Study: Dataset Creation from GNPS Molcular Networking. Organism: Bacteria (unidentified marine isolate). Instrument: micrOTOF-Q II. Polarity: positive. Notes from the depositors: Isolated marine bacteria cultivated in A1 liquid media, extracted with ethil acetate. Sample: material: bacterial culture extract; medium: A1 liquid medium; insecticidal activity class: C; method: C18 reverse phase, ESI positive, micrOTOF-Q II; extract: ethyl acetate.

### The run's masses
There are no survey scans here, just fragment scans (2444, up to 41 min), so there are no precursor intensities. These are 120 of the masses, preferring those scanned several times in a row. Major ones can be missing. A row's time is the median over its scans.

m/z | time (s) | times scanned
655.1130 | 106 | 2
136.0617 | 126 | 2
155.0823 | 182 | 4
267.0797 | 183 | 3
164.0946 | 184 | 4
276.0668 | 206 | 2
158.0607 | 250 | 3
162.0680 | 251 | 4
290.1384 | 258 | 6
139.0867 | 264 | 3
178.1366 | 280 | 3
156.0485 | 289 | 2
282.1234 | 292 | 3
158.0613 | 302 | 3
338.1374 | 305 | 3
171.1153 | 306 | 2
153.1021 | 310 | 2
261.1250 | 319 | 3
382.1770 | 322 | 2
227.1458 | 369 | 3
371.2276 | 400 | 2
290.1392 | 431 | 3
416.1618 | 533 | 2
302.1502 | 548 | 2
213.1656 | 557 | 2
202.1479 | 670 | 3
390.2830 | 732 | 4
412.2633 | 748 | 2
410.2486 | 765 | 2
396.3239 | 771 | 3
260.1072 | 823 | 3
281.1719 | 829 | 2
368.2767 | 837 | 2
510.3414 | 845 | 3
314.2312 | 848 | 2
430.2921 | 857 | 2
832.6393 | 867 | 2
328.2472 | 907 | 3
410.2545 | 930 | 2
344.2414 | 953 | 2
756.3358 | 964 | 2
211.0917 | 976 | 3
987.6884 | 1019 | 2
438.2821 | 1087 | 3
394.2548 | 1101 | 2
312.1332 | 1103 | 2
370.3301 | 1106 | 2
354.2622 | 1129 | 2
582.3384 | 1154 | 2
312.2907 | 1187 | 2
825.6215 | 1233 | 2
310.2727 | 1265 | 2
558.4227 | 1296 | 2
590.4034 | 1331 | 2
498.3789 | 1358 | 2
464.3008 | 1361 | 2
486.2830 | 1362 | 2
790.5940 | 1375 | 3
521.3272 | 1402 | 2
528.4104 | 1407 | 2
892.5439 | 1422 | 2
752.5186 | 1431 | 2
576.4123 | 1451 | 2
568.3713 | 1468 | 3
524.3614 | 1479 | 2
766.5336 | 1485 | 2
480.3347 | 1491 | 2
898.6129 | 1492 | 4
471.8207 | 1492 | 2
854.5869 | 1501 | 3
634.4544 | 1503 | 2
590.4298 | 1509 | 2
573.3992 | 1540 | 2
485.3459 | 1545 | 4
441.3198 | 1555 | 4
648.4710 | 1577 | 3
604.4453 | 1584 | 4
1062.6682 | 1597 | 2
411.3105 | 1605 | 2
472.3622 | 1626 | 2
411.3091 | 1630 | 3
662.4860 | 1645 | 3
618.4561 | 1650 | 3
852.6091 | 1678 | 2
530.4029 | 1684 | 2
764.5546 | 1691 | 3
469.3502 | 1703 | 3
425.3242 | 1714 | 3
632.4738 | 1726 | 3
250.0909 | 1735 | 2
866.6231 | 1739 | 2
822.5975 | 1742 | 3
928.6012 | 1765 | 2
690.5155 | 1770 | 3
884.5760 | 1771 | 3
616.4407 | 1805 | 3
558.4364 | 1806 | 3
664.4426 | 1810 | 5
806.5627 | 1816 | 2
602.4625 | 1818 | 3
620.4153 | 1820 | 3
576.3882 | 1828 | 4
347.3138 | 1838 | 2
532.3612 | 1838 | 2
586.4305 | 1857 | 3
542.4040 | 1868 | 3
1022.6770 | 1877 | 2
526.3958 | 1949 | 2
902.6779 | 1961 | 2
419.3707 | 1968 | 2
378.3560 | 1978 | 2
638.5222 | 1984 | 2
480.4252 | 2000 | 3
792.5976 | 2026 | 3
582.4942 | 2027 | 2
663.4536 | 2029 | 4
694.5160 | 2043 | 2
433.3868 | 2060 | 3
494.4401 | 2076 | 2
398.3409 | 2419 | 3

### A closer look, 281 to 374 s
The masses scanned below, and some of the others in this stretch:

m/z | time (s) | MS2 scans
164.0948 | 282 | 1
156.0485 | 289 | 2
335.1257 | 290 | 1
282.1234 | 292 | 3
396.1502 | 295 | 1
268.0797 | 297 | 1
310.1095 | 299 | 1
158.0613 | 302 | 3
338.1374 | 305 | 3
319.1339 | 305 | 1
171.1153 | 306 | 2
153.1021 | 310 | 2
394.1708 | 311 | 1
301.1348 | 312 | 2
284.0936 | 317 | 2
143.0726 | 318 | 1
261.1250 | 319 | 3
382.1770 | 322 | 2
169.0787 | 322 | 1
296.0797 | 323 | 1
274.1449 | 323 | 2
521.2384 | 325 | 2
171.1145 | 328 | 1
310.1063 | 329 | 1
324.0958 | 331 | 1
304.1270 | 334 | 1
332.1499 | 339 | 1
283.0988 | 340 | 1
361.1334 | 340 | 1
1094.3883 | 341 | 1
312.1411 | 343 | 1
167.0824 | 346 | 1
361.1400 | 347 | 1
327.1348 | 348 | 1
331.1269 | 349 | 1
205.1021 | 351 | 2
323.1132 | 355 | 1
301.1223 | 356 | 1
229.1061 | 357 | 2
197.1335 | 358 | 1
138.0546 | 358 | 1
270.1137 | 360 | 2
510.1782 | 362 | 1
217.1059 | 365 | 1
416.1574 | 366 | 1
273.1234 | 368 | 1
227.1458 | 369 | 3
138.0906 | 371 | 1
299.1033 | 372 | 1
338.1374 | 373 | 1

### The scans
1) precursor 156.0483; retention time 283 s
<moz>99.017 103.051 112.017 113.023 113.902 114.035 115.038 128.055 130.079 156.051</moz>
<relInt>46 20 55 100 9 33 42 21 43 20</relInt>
Best ion formula, uncertain: C7H10NOS+. Some main peaks are unassigned, so the spectrum may be mixed.

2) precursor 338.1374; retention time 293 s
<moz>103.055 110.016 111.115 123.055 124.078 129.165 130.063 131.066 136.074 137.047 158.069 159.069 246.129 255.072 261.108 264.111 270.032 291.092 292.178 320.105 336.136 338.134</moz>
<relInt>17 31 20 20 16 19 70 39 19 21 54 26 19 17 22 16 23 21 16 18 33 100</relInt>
Low-mass fragments fit 129.165 C9H21+, 111.115 C8H15+. Candidate ion formulas, none certain: C16H21FN3O2S+ 0.21. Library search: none.

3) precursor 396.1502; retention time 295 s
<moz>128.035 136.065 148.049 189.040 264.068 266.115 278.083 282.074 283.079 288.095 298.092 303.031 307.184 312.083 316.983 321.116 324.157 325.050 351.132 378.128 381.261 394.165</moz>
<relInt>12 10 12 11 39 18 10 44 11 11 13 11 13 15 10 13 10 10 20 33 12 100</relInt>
Precursor loses C2H5NO2 to 321.116. No formula scored well. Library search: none.

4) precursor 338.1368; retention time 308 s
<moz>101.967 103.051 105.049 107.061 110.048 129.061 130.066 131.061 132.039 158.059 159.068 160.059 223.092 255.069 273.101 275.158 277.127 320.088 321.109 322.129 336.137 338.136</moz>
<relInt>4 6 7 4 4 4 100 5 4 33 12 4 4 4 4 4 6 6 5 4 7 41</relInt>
Candidate ion formulas, none certain: C12H24N3O6S+ 0.22. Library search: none.

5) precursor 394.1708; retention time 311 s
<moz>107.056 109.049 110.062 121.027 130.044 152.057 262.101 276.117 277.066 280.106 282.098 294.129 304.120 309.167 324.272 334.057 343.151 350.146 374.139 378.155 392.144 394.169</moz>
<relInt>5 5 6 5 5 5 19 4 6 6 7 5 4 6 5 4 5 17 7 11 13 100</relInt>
No formula scored well. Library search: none.

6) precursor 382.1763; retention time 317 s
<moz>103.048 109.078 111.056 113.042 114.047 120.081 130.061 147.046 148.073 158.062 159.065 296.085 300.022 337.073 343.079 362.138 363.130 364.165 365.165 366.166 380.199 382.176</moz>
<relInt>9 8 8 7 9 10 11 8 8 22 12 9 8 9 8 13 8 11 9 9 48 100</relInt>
Precursor loses H2O to 364.165. Low-mass fragments fit 111.056 C5H7N2O+, 103.048 C3H7N2O2+. No formula scored well. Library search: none.

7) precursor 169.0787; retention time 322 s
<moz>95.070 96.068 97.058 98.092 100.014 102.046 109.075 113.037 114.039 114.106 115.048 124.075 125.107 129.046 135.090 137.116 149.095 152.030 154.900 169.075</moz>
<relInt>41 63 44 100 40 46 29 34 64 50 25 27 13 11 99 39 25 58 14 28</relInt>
Precursor loses H2S to 135.090, 3 H2O to 115.048. No formula scored well. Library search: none.

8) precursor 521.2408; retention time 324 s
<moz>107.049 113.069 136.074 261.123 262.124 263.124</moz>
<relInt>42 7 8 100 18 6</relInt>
The ion is C28H33N4O6+. (p = 1.00).
Peak assignments: m/z 107.049 C7H7O+ | m/z 113.069 C5H9N2O+ | m/z 136.074 C8H10NO+ | m/z 261.123 C14H17N2O3+

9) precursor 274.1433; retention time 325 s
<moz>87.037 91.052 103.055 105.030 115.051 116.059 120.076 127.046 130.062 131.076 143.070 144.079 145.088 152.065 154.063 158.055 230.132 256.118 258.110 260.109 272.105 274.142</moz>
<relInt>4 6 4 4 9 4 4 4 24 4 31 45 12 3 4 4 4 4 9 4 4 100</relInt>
Best ion formula, uncertain: C16H20NO3+. (p = 0.58).
Candidates for C16H19NO3 [M+H]+, with the chance of each: [1-(1H-indol-3-yl)-4-methyl-3-oxopentan-2-yl] acetate, CC(=O)OC(Cc1c[nH]c2ccccc12)C(=O)C(C)C: 0.15 | Prodolic acid, CCCC1(CC(=O)O)OCCc2c1[nH]c1ccccc21: 0.09 | none of these: 0.76
Peak assignments: m/z 91.052 C7H7+ | m/z 103.055 C8H7+ | m/z 143.070 C7H11O3+ | m/z 144.079 C10H10N+ | m/z 154.063 C11H8N+ | m/z 258.110 C15H16NO3+ | m/z 274.142 C16H20NO3+ (precursor)

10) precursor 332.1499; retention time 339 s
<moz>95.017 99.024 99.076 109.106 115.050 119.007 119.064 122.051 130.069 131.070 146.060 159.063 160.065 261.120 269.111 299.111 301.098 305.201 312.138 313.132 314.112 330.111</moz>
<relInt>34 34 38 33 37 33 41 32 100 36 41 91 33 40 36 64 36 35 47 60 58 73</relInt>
No formula scored well. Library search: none.

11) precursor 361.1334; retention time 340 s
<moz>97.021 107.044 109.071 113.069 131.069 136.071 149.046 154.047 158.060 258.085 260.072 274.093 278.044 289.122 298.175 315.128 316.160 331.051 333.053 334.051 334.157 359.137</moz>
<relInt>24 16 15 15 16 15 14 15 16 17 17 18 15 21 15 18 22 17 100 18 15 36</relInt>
Precursor loses CH2O2 to 315.128. No formula scored well. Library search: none.

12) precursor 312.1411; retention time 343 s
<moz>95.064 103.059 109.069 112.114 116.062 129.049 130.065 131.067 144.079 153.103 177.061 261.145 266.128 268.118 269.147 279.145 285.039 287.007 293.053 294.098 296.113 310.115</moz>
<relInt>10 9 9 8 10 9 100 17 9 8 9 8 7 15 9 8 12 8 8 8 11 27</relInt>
Low-mass fragments fit 153.103 C8H13N2O+. No formula scored well. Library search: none.

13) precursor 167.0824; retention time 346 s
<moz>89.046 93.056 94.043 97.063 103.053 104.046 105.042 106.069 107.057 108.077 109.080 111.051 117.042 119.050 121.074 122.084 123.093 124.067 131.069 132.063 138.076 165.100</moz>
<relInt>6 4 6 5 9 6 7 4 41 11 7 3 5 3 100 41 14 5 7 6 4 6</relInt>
Best ion formula, uncertain: C8H11N2O2+.

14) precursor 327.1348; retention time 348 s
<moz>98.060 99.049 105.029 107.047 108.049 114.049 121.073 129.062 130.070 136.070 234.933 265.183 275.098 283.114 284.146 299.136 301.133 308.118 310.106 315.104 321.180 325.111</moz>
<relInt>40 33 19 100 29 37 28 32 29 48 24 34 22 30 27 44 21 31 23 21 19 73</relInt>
Precursor loses NH3 to 310.106, CO to 299.136. No formula scored well. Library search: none.

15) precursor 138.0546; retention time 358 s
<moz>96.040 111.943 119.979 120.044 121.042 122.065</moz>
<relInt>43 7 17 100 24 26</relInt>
The ion is C7H8NO2+. A better scan would help confirm this.

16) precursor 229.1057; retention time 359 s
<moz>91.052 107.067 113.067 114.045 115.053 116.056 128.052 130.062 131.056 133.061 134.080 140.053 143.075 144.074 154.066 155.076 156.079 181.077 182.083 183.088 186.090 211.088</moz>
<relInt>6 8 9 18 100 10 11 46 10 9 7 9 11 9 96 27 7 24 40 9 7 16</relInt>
Low-mass fragments fit 134.080 C5H12NO3+. No formula scored well. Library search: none.

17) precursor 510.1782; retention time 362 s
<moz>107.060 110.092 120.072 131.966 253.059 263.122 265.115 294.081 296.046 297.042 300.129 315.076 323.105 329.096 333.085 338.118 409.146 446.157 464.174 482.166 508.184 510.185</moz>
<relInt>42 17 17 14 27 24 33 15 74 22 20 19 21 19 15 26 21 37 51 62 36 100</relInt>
Precursor loses CH2O2 to 464.174, CH2O2 + H2O to 446.157. Candidate ion formulas, none certain: C22H28N3O11+ 0.10. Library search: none.

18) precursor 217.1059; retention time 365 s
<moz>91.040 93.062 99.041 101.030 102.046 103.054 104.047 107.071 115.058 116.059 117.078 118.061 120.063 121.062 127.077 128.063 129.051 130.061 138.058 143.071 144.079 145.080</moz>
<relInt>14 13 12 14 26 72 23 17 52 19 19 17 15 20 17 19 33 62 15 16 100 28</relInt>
Low-mass fragments fit 127.077 C7H11O2+. No formula scored well. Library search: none.

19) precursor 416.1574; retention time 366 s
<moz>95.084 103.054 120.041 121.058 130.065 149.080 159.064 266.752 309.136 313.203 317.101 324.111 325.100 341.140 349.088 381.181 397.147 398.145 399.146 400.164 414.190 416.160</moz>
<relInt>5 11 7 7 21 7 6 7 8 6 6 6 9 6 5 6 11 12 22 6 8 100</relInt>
Precursor loses H2O to 398.145. No formula scored well. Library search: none.

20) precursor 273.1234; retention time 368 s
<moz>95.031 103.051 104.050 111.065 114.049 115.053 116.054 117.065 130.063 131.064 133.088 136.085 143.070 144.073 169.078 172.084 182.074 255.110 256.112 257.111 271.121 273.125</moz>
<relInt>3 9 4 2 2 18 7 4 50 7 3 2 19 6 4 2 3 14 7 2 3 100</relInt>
Best ion formula, uncertain: C15H17N2O3+. (p = 0.65).
Peak assignments: m/z 103.051 C3H7N2O2+ | m/z 104.050 C7H6N+ | m/z 115.053 C9H7+ | m/z 117.065 C4H9N2O2+ | m/z 130.063 C9H8N+ | m/z 143.070 C7H11O3+ | m/z 255.110 C15H15N2O2+

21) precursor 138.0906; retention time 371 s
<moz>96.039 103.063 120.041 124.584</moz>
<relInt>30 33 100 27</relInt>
The ion is C8H12NO+. A better scan would help confirm this. Some main peaks are unassigned, so the spectrum may be mixed.

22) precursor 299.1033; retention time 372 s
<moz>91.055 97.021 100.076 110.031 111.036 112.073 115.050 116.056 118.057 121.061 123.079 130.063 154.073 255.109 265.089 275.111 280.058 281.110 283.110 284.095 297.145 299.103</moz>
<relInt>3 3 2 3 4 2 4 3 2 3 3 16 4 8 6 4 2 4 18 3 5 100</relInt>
Candidate ion formulas, none certain: C16H15N2O4+ 0.43. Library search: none.

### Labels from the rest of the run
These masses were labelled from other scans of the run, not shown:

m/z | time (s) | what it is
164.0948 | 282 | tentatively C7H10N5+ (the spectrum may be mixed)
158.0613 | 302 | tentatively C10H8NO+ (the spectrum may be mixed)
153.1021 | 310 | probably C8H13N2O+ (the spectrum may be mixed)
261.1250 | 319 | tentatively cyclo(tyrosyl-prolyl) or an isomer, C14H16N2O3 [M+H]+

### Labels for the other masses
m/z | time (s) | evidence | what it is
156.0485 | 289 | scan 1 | tentatively C7H10NOS+ (the spectrum may be mixed)
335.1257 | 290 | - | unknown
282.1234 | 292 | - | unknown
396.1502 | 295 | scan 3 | unknown
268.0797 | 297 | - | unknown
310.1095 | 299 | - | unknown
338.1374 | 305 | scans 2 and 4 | unknown
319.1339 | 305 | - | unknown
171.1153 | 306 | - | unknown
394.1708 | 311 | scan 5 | unknown
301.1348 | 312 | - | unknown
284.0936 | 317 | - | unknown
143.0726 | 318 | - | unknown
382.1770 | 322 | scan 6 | unknown
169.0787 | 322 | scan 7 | unknown
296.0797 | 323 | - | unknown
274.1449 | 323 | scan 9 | tentatively C16H20NO3+
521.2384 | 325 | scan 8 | C28H33N4O6+
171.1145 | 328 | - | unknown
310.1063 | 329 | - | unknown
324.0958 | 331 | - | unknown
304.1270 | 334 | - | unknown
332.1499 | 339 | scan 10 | unknown
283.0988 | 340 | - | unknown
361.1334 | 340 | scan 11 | unknown
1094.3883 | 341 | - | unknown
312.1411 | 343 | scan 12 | unknown
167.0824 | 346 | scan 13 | tentatively C8H11N2O2+
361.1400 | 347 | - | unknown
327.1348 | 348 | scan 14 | unknown
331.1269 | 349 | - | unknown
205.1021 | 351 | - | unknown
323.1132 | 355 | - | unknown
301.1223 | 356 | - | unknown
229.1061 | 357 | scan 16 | unknown
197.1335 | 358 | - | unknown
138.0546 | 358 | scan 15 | probably C7H8NO2+
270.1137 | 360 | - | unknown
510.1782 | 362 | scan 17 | unknown
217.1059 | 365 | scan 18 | unknown
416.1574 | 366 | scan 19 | unknown
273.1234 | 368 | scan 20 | tentatively C15H17N2O3+
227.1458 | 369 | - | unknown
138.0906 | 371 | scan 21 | probably C8H12NO+ (the spectrum may be mixed)
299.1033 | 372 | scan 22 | unknown
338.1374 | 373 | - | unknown